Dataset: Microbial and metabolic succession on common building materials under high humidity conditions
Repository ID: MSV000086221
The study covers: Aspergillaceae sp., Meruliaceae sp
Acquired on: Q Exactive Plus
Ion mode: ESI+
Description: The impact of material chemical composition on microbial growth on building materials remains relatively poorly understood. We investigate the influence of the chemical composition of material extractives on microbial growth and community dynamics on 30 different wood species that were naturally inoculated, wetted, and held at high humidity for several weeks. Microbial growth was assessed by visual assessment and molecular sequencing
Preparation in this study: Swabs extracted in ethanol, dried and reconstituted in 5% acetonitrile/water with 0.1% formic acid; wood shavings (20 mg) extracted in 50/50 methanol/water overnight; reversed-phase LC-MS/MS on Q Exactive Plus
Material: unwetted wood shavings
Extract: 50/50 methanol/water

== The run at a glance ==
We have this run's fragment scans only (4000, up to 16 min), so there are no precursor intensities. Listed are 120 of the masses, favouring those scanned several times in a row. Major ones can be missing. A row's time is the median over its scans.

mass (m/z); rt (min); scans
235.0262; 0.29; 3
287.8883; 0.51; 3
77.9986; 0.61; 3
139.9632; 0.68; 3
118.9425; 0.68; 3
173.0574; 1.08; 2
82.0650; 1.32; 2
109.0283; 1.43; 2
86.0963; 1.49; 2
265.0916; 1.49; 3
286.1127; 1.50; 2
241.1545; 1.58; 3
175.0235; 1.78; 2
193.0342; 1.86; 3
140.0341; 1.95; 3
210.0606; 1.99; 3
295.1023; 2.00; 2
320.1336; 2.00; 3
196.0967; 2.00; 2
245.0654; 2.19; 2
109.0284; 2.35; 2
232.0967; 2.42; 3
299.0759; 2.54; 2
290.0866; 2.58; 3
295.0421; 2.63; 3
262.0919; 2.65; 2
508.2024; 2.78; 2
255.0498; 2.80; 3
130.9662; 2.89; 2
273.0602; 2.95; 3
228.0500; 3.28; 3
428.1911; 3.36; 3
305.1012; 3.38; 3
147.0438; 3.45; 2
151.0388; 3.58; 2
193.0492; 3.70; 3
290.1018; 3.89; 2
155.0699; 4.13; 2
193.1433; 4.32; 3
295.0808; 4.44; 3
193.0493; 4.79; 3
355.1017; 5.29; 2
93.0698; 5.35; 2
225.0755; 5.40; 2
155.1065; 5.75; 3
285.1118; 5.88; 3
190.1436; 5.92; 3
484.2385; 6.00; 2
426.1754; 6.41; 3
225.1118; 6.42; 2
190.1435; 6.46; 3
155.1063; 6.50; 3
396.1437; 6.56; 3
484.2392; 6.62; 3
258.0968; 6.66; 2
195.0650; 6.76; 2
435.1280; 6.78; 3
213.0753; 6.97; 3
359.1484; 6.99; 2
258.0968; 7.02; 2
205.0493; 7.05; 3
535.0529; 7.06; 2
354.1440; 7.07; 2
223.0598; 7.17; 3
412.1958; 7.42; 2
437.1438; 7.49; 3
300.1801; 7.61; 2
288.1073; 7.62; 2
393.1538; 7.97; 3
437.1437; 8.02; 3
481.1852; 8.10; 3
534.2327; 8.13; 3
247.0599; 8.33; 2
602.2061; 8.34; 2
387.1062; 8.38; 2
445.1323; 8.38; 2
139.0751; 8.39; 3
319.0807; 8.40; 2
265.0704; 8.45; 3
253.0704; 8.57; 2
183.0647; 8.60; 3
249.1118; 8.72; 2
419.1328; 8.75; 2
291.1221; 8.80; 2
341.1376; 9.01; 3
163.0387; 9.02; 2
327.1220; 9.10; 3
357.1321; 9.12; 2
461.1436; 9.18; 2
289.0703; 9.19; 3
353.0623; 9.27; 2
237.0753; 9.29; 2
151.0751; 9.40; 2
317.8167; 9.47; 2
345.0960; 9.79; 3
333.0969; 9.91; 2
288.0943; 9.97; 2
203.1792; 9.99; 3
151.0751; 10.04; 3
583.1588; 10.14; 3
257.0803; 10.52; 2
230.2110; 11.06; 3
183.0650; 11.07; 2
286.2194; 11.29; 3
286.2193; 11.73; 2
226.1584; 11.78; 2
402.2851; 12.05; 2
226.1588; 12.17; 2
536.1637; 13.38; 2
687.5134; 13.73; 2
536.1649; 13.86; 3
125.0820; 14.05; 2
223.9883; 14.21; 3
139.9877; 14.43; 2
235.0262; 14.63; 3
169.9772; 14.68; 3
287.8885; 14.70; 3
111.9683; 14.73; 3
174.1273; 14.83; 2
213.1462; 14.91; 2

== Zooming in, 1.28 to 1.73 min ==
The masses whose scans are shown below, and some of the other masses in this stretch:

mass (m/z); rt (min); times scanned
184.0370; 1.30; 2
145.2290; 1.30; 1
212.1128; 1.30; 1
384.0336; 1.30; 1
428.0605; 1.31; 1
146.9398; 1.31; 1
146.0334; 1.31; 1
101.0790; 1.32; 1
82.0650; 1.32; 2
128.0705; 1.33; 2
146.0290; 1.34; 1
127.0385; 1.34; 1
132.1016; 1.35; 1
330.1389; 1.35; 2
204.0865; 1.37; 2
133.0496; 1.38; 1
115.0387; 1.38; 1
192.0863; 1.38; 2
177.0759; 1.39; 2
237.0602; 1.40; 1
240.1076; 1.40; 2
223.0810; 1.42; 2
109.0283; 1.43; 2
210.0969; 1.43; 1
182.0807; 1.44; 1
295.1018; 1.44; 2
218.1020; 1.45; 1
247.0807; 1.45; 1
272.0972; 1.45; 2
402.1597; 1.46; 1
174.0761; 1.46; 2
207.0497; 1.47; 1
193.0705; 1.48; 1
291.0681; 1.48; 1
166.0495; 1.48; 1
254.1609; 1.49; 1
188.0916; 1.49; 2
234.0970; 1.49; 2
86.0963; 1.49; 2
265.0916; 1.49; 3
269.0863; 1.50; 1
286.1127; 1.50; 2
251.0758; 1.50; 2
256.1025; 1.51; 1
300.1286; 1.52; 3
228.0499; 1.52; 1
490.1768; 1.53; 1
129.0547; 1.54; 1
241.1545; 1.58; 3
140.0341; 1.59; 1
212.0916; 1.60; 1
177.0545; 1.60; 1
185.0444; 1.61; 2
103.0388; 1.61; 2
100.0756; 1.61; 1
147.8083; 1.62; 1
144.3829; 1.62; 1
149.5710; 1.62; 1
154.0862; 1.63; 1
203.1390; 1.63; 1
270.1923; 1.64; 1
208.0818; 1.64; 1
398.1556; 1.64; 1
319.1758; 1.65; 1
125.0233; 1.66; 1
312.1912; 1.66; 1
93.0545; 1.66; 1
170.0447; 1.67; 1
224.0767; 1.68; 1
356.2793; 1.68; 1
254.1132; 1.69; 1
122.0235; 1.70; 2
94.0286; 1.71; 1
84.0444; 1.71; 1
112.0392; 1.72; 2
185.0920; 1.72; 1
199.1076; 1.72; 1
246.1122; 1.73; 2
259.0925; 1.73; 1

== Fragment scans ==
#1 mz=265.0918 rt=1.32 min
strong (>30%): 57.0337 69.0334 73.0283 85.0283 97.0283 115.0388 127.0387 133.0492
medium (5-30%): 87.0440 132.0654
The ion is C10H17O8+.
Peak assignments: 57.0337 C3H5O+ | 69.0334 C4H5O+ | 73.0283 C3H5O2+ | 85.0283 C4H5O2+ | 87.0440 C4H7O2+ | 97.0283 C5H5O2+ | 115.0388 C5H7O3+ | 127.0387 C6H7O3+ | 133.0492 C5H9O4+

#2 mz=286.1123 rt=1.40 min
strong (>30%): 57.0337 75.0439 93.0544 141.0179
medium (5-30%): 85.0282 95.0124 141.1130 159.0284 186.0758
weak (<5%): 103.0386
C9H20NO9+; most likely C9H16O9 as [M+NH4]+. No structure assigned.
Peak assignments: 57.0337 C3H5O+ | 75.0439 C3H7O2+ | 85.0282 C4H5O2+ | 93.0544 C3H9O3+ | 95.0124 C5H3O2+ | 141.0179 C6H5O4+ | 159.0284 C6H7O5+ | 186.0758 C8H12NO4+

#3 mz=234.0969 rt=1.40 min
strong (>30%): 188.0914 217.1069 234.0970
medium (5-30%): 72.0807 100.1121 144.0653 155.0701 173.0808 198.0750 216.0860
The ion is C9H16NO6+.
Peak assignments: 72.0807 C4H10N+ | 100.1121 C6H14N+ | 144.0653 C6H10NO3+ loss of C3H6O3 | 155.0701 C8H11O3+ loss of CH5NO3 | 173.0808 C8H13O4+ loss of CH3NO2 | 188.0914 C8H14NO4+ loss of CH2O2 | 198.0750 C9H12NO4+ loss of 2 H2O | 216.0860 C9H14NO5+ loss of H2O | 234.0970 C9H16NO6+ precursor
Possible structures for C9H15NO6 [M+H]+ (probability): CC(O)C(C(=O)O)N1CC(O)CC1C(=O)O (in silico) 0.06 | 2-[[(1S)-1-carboxyethyl]amino]hexanedioic acid, CC(NC(CCCC(=O)O)C(=O)O)C(=O)O 0.04 | not listed 0.90

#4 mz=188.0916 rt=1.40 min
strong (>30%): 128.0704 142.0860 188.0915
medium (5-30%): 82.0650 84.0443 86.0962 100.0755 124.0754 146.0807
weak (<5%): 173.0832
The ion is C8H14NO4+. Likely class: Carboxylic acids and derivatives.
Peak assignments: 82.0650 C5H8N+ | 84.0443 C4H6NO+ | 86.0962 C5H12N+ | 100.0755 C5H10NO+ loss of C3H4O3 | 124.0754 C7H10NO+ loss of CH2O2 + H2O | 128.0704 C6H10NO2+ loss of C2H4O2 | 142.0860 C7H12NO2+ loss of CH2O2 | 146.0807 C6H12NO3+ loss of C2H2O | 188.0915 C8H14NO4+ precursor

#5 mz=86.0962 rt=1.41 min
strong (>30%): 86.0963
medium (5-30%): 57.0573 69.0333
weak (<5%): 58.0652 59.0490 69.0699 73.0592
The ion is C5H12N+. Possibly formed in the source.

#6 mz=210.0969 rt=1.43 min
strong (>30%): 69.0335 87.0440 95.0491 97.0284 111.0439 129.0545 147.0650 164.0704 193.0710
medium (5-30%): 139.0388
Tentatively Quinic acid, O=C(O)C1(O)CC(O)C(O)C(O)C1 or a related isomer (C7H12O6, [M+NH4]+).
Peak assignments: 69.0335 C4H5O+ | 87.0440 C4H7O2+ | 95.0491 C6H7O+ | 97.0284 C5H5O2+ | 111.0439 C6H7O2+ | 129.0545 C6H9O3+ | 139.0388 C7H7O3+ | 147.0650 C6H11O4+ loss of CH5NO2 | 193.0710 C7H13O6+ loss of NH3
Possible structures for C7H12O6 [M+NH4]+ (probability): Quinic acid, O=C(O)C1(O)CC(O)C(O)C(O)C1 0.34 | 1,2,3,4-tetrahydroxycyclohexane-1-carboxylic acid, O=C(O)C1(O)CCC(O)C(O)C1O 0.04 | not listed 0.62

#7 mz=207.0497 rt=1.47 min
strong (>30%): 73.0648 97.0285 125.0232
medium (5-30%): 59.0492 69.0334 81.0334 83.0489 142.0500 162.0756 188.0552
C7H11O7+; most likely C7H10O7 as [M+H]+. No structure assigned.
Peak assignments: 59.0492 C3H7O+ | 69.0334 C4H5O+ | 73.0648 C4H9O+ | 81.0334 C5H5O+ | 83.0489 C5H7O+ | 97.0285 C5H5O2+ | 125.0232 C6H5O3+

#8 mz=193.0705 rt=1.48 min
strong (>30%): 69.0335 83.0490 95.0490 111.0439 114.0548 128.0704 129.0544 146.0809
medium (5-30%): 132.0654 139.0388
Elutes with scan 6, and together they fit one molecule, C7H12O6, as [M+NH4]+ there and [M+H]+ here. The ion is then C7H13O6+.
Peak assignments: 69.0335 C4H5O+ | 83.0490 C5H7O+ | 95.0490 C6H7O+ | 111.0439 C6H7O2+ | 129.0544 C6H9O3+ loss of CH2O2 + H2O | 139.0388 C7H7O3+ loss of 3 H2O

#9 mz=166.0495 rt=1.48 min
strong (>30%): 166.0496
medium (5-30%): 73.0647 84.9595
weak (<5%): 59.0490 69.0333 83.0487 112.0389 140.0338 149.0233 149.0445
Tentative composition C8H8NO3+. Another ion of the same compound would help confirm this.

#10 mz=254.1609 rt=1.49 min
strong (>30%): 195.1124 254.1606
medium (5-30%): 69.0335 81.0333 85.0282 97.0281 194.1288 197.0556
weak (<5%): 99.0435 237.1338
Tentative composition C11H20N5O2+.
Peak assignments: 69.0335 C4H5O+ | 81.0333 C5H5O+ | 85.0282 C4H5O2+ | 97.0281 C5H5O2+ | 99.0435 C5H7O2+ | 194.1288 C10H16N3O+ loss of CH4N2O | 195.1124 C10H15N2O2+ loss of CH5N3 | 237.1338 C11H17N4O2+ loss of NH3 | 254.1606 C11H20N5O2+ precursor
Possible structures for C11H19N5O2 [M+H]+ (probability): Verpacamide A, NC(N)=NCCCC1NC(=O)C2CCCN2C1=O 0.35 | not listed 0.65

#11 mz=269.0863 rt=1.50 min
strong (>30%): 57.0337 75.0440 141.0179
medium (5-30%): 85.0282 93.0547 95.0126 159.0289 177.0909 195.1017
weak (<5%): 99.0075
Appears at about the same time as scan 2, and the two masses fit one molecule, C9H16O9, as [M+NH4]+ there and [M+H]+ here. The ion is then C9H17O9+.
Peak assignments: 57.0337 C3H5O+ | 75.0440 C3H7O2+ | 85.0282 C4H5O2+ | 93.0547 C3H9O3+ | 95.0126 C5H3O2+ | 99.0075 C4H3O3+ | 141.0179 C6H5O4+ | 159.0289 C6H7O5+
Possible structures for C9H16O9 [M+H]+ (probability): O=C(O)C1OC(OCC(O)CO)C(O)C(O)C1O (in silico) 0.06 | O=C(O)C1OC(OC(CO)CO)C(O)C(O)C1O (in silico) 0.05 | not listed 0.89

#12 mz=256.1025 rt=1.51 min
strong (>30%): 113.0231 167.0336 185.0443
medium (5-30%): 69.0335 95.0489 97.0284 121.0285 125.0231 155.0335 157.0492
C8H18NO8+; most likely C8H14O8 as [M+NH4]+. No structure assigned.
Peak assignments: 69.0335 C4H5O+ | 95.0489 C6H7O+ | 97.0284 C5H5O2+ | 113.0231 C5H5O3+ | 121.0285 C7H5O2+ | 125.0231 C6H5O3+ | 155.0335 C7H7O4+ | 157.0492 C7H9O4+ | 167.0336 C8H7O4+ | 185.0443 C8H9O5+
Possible structures for C8H14O8 [M+NH4]+ (probability): 3-Deoxy-manno-oct-2-ulosonic acid, O=C(O)C1(O)CC(O)C(O)C(C(O)CO)O1 0.11 | O=C(O)C(=O)CC(O)C(O)C(O)C(O)CO 0.05 | O=C(O)CC(O)C1OC(O)C(O)C(O)C1O 0.04 | not listed 0.80

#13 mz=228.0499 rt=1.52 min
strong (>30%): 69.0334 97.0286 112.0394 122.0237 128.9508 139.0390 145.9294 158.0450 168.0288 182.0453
The ion is C9H10NO6+.
Peak assignments: 69.0334 C4H5O+ | 97.0286 C5H5O2+ | 112.0394 C5H6NO2+ | 122.0237 C6H4NO2+ | 139.0390 C7H7O3+ loss of C2H3NO3 | 158.0450 C6H8NO4+ loss of C3H2O2 | 168.0288 C7H6NO4+ loss of C2H4O2 | 182.0453 C8H8NO4+ loss of CH2O2

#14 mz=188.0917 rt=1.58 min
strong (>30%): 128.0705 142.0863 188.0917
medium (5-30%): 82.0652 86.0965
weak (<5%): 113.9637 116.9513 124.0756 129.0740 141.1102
The ion is C8H14NO4+.
Peak assignments: 82.0652 C5H8N+ | 86.0965 C5H12N+ | 128.0705 C6H10NO2+ loss of C2H4O2 | 142.0863 C7H12NO2+ loss of CH2O2 | 188.0917 C8H14NO4+ precursor

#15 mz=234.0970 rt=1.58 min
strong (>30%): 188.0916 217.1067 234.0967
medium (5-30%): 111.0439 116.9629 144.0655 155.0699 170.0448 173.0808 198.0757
The ion is C9H16NO6+.
Peak assignments: 111.0439 C6H7O2+ | 144.0655 C6H10NO3+ loss of C3H6O3 | 155.0699 C8H11O3+ loss of CH5NO3 | 170.0448 C7H8NO4+ | 173.0808 C8H13O4+ loss of CH3NO2 | 188.0916 C8H14NO4+ loss of CH2O2 | 198.0757 C9H12NO4+ loss of 2 H2O | 234.0967 C9H16NO6+ precursor
Possible structures for C9H15NO6 [M+H]+ (probability): CC(O)C(C(=O)O)N1CC(O)CC1C(=O)O (in silico) 0.06 | 2-[[(1S)-1-carboxyethyl]amino]hexanedioic acid, CC(NC(CCCC(=O)O)C(=O)O)C(=O)O 0.04 | not listed 0.90

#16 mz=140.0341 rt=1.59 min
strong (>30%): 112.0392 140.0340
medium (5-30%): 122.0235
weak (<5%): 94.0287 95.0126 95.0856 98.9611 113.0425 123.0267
The ion is C6H6NO3+. Possibly formed in the source.
Peak assignments: 94.0287 C5H4NO+ loss of CH2O2 | 112.0392 C5H6NO2+ loss of CO | 122.0235 C6H4NO2+ loss of H2O | 140.0340 C6H6NO3+ precursor

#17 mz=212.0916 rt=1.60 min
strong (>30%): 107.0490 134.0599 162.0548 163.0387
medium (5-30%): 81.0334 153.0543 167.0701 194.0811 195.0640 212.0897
C10H14NO4+; most likely C10H13NO4 as [M+H]+. No structure assigned.
Peak assignments: 81.0334 C5H5O+ | 107.0490 C7H7O+ | 134.0599 C8H8NO+ loss of C2H6O3 | 153.0543 C8H9O3+ loss of C2H5NO | 162.0548 C9H8NO2+ | 163.0387 C9H7O3+ | 167.0701 C9H11O3+ loss of CH3NO | 194.0811 C10H12NO3+ loss of H2O | 195.0640 C10H11O4+ loss of NH3 | 212.0897 C10H14NO4+ precursor
Possible structures for C10H13NO4 [M+H]+ (probability): 2-amino-1-(4-hydroxy-3,5-dimethoxyphenyl)ethanone, COc1cc(C(=O)CN)cc(OC)c1O 0.53 | not listed 0.47

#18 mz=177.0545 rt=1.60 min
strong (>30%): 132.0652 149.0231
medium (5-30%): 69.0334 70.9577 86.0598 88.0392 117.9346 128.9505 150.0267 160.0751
C10H9O3+; most likely C10H8O3 as [M+H]+. No structure assigned.
Peak assignments: 69.0334 C4H5O+ | 149.0231 C8H5O3+ loss of C2H4
Possible structures for C10H8O3 [M+H]+ (probability): 4-(1,3-dioxol-2-yl)benzaldehyde, O=Cc1ccc(C2OC=CO2)cc1 0.20 | 4-methoxy-3-methylidene-1-benzofuran-2-one, C=C1C(=O)Oc2cccc(OC)c21 0.04 | 3,4-dihydro-2-benzoxepine-1,5-dione, O=C1CCOC(=O)c2ccccc21 0.03 | phenoxymethyl prop-2-ynoate, C#CC(=O)OCOc1ccccc1 0.03 | not listed 0.70

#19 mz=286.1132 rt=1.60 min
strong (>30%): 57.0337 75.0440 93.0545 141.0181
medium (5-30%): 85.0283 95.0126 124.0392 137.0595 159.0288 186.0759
The ion is C9H20NO9+.
Peak assignments: 57.0337 C3H5O+ | 75.0440 C3H7O2+ | 85.0283 C4H5O2+ | 93.0545 C3H9O3+ | 95.0126 C5H3O2+ | 137.0595 C8H9O2+ | 141.0181 C6H5O4+ | 159.0288 C6H7O5+ | 186.0759 C8H12NO4+

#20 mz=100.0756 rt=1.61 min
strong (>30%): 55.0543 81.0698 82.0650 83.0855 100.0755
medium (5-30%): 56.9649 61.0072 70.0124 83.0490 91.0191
The ion is C5H10NO+. Possibly formed in the source.

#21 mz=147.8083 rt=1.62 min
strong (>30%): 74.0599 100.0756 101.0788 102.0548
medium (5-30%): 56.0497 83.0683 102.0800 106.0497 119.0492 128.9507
Formula: undetermined. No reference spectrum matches.

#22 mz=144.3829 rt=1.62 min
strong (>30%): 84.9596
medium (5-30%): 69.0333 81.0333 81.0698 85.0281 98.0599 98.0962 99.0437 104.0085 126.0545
Formula: undetermined. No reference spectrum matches.

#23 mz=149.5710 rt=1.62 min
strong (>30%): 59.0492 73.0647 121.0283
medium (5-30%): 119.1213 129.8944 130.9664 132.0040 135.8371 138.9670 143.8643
Formula: undetermined. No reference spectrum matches.

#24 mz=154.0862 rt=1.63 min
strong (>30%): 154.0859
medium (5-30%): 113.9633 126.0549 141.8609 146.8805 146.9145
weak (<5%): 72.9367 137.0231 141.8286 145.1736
The ion is C8H12NO2+.

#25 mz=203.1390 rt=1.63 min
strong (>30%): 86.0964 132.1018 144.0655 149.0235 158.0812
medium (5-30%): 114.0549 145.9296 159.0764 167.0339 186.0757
C9H19N2O3+; most likely C9H18N2O3 as [M+H]+. No structure assigned.
Peak assignments: 86.0964 C5H12N+ | 114.0549 C5H8NO2+ loss of C4H11NO | 132.1018 C6H14NO2+ loss of C3H5NO | 144.0655 C6H10NO3+ loss of C3H9N | 158.0812 C7H12NO3+ loss of C2H7N | 159.0764 C6H11N2O3+ loss of C3H8

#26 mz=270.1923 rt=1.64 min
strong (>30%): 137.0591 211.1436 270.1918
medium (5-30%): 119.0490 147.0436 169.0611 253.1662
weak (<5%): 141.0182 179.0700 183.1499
C12H24N5O2+; most likely C12H23N5O2 as [M+H]+. No structure assigned.
Peak assignments: 119.0490 C8H7O+ | 137.0591 C8H9O2+ | 147.0436 C9H7O2+ | 183.1499 C10H19N2O+ loss of C2H5N3O | 211.1436 C11H19N2O2+ loss of CH5N3 | 253.1662 C12H21N4O2+ loss of NH3 | 270.1918 C12H24N5O2+ precursor
Possible structures for C12H23N5O2 [M+H]+ (probability): cyclo(L-Leu-Arg), CC(C)CC1NC(=O)C(CCCNC(=N)N)NC1=O 0.46 | CCC(C)C1NC(=O)C(CCCNC(=N)N)NC1=O (in silico) 0.03 | not listed 0.51

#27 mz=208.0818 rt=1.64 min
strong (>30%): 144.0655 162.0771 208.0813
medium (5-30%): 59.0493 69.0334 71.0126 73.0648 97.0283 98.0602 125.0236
C7H14NO6+; most likely C7H13NO6 as [M+H]+. No structure assigned.
Peak assignments: 59.0493 C3H7O+ | 69.0334 C4H5O+ | 71.0126 C3H3O2+ | 73.0648 C4H9O+ | 97.0283 C5H5O2+ | 98.0602 C5H8NO+ | 125.0236 C6H5O3+ | 144.0655 C6H10NO3+ loss of CH2O2 + H2O | 208.0813 C7H14NO6+ precursor
Possible structures for C7H13NO6 [M+H]+ (probability): O=C(O)C1NC(CO)C(O)C(O)C1O 0.10 | not listed 0.90

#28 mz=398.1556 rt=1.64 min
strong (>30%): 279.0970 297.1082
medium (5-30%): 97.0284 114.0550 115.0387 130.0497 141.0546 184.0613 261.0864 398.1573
Tentative composition C17H24N3O8+.
Peak assignments: 97.0284 C5H5O2+ | 114.0550 C5H8NO2+ | 115.0387 C5H7O3+ | 130.0497 C5H8NO3+ | 141.0546 C7H9O3+ | 261.0864 C13H13N2O4+ | 279.0970 C13H15N2O5+ | 297.1082 C13H17N2O6+ | 398.1573 C17H24N3O8+ precursor

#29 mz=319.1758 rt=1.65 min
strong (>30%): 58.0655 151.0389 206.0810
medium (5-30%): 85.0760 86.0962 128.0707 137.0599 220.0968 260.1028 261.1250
Low-mass fragments fit 128.0707 C6H10NO2+, 86.0962 C5H12N+, 85.0760 C4H9N2+, 58.0655 C3H8N+. Candidate ion formulas, none certain: C16H23N4O3+ 0.44. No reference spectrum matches.

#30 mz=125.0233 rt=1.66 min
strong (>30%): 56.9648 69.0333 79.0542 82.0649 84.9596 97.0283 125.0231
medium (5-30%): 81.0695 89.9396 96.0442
C6H5O3+; most likely C6H4O3 as [M+H]+. No structure assigned.

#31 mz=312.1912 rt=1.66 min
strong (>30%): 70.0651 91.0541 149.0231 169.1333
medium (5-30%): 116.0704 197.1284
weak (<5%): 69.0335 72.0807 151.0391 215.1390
Tentatively Pro-Val-Pro, CC(C)C(NC(=O)C1CCCN1)C(=O)N1CCCC1C(=O)O or a related isomer (C15H25N3O4, [M+H]+).
Peak assignments: 70.0651 C4H8N+ | 72.0807 C4H10N+ | 91.0541 C7H7+ | 116.0704 C5H10NO2+ | 149.0231 C8H5O3+ | 169.1333 C9H17N2O+ | 197.1284 C10H17N2O2+ | 215.1390 C10H19N2O3+ loss of C5H7NO
Possible structures for C15H25N3O4 [M+H]+ (probability): Pro-Val-Pro, CC(C)C(NC(=O)C1CCCN1)C(=O)N1CCCC1C(=O)O 0.41 | Val-pro-pro, CC(C)C(N)C(=O)N1CCCC1C(=O)N1CCCC1C(=O)O 0.10 | not listed 0.49

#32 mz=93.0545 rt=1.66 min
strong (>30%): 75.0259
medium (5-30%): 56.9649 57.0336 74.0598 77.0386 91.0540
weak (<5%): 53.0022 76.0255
The ion is C3H9O3+. A better scan would help confirm this. Some main peaks are unassigned, so the spectrum may be mixed.

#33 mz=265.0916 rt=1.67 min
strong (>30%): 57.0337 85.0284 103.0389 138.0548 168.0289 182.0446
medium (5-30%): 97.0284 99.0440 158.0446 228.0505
The ion is C10H17O8+. A better scan would help confirm this.
Peak assignments: 57.0337 C3H5O+ | 85.0284 C4H5O2+ | 97.0284 C5H5O2+ | 99.0440 C5H7O2+ | 103.0389 C4H7O3+

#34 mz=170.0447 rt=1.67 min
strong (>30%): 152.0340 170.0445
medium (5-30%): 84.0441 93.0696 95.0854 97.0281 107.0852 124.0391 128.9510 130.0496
C7H8NO4+; most likely C7H7NO4 as [M+H]+. No structure assigned.
Peak assignments: 84.0441 C4H6NO+ loss of C3H2O3 | 97.0281 C5H5O2+ loss of C2H3NO2 | 124.0391 C6H6NO2+ loss of CH2O2 | 152.0340 C7H6NO3+ loss of H2O | 170.0445 C7H8NO4+ precursor

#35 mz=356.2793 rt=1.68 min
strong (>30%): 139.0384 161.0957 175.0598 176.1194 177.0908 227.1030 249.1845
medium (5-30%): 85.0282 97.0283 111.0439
Tentative composition C20H38NO4+. A better scan would help confirm this.
Peak assignments: 85.0282 C4H5O2+ | 97.0283 C5H5O2+ | 111.0439 C6H7O2+ | 139.0384 C7H7O3+ | 161.0957 C11H13O+ | 176.1194 C12H16O+• | 177.0908 C11H13O2+

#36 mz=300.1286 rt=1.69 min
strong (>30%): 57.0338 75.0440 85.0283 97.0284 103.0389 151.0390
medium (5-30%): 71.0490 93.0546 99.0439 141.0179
C10H22NO9+; most likely C10H18O9 as [M+NH4]+. No structure assigned.
Peak assignments: 57.0338 C3H5O+ | 71.0490 C4H7O+ | 75.0440 C3H7O2+ | 85.0283 C4H5O2+ | 93.0546 C3H9O3+ | 97.0284 C5H5O2+ | 99.0439 C5H7O2+ | 103.0389 C4H7O3+ | 141.0179 C6H5O4+ | 151.0390 C8H7O3+

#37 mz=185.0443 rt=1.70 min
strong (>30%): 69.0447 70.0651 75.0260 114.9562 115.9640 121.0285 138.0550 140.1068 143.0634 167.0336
Mass differences fit H2O to 167.0336, CH2O2 + H2O to 121.0285. Low-mass fragments fit 69.0447 C3H5N2+. Formula: undetermined. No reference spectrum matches.

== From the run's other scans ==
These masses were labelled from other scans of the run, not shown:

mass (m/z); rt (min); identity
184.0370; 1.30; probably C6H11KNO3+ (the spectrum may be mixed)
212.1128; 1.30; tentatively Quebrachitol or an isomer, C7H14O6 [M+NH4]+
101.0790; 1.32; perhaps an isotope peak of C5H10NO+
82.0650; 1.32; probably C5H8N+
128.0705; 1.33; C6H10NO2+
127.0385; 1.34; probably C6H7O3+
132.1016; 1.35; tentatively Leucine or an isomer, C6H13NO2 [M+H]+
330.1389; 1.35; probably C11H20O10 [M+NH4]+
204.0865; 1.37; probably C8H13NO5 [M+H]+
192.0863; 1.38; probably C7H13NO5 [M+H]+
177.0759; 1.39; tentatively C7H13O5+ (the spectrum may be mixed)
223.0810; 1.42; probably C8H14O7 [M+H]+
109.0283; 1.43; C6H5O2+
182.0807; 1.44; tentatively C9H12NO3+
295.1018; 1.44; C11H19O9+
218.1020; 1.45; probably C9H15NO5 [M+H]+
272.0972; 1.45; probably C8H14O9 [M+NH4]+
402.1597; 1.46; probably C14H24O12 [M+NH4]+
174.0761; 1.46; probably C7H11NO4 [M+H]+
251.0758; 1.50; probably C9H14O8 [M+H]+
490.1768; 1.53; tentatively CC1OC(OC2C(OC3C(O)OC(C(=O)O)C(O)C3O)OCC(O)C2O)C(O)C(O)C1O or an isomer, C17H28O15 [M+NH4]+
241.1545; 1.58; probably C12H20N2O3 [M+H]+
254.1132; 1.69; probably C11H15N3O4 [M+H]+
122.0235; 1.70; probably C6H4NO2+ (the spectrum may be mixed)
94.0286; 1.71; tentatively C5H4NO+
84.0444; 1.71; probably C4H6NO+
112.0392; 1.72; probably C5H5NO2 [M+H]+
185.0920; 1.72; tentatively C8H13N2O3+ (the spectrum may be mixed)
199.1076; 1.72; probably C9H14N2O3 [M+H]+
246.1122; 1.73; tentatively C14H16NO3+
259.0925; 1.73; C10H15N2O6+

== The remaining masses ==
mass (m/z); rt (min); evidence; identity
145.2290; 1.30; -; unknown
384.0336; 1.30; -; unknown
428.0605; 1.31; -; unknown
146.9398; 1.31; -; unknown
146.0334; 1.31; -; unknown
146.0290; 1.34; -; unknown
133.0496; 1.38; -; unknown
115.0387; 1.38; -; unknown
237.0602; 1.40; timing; probably [M+H-H2O]+ of the molecule that gives 272.0972 (C8H14O9)
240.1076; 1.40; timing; probably [M+NH4]+ of the molecule that gives 223.0810 (C8H14O7)
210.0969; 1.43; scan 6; tentatively Quinic acid or an isomer, C7H12O6 [M+NH4]+
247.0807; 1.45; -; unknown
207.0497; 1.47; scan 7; probably C7H10O7 [M+H]+
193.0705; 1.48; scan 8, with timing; probably [M+H]+ of the molecule that gives 210.0969 (tentatively Quinic acid or an isomer)
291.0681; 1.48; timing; probably [M+Na]+ of the molecule that gives 269.0863 (C9H16O9)
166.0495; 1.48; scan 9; tentatively C8H8NO3+
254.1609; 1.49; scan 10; tentatively C11H20N5O2+
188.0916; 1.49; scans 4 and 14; C8H14NO4+
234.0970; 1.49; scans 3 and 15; C9H16NO6+
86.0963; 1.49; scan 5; probably C5H12N+
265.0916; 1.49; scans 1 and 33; C10H17O8+
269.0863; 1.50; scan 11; probably C9H16O9 [M+H]+
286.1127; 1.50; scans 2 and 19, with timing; probably [M+NH4]+ of the molecule that gives 269.0863 (C9H16O9)
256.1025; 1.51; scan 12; probably C8H14O8 [M+NH4]+
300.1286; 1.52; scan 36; probably C10H18O9 [M+NH4]+
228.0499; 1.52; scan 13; C9H10NO6+
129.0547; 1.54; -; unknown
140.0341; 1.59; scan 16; C6H6NO3+
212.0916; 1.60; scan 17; probably C10H13NO4 [M+H]+
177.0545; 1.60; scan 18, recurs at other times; probably C10H8O3 [M+H]+ (perhaps background, or a peak's tail)
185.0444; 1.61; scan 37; unknown
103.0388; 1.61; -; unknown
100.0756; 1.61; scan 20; probably C5H10NO+
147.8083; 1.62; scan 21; unknown
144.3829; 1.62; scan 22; unknown
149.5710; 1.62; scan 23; unknown
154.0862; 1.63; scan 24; probably C8H12NO2+
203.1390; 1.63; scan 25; probably C9H18N2O3 [M+H]+
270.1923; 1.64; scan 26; probably C12H23N5O2 [M+H]+
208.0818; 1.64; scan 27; probably C7H13NO6 [M+H]+
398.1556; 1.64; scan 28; tentatively C17H24N3O8+
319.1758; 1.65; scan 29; unknown
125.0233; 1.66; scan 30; probably C6H4O3 [M+H]+
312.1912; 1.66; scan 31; tentatively Pro-Val-Pro or an isomer, C15H25N3O4 [M+H]+
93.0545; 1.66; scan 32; probably C3H9O3+ (the spectrum may be mixed)
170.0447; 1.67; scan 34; probably C7H7NO4 [M+H]+
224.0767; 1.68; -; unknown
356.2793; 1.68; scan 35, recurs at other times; tentatively C20H38NO4+ (perhaps background, or a peak's tail)

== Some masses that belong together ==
- At 1.42 min, 2 masses probably come from one molecule, C8H14O7: 223.0810 [M+H]+ and 240.1076 [M+NH4]+.
- At 1.43 min, 2 masses probably come from one molecule, tentatively Quinic acid or an isomer (C7H12O6): 210.0969 [M+NH4]+ and 193.0705 [M+H]+.
- At 1.45 min, 2 masses probably come from one molecule, C8H14O9: 272.0972 [M+NH4]+ and 237.0602 [M+H-H2O]+.
- At 1.50 min, 3 masses probably come from one molecule, C9H16O9: 269.0863 [M+H]+, 291.0681 [M+Na]+ and 286.1127 [M+NH4]+.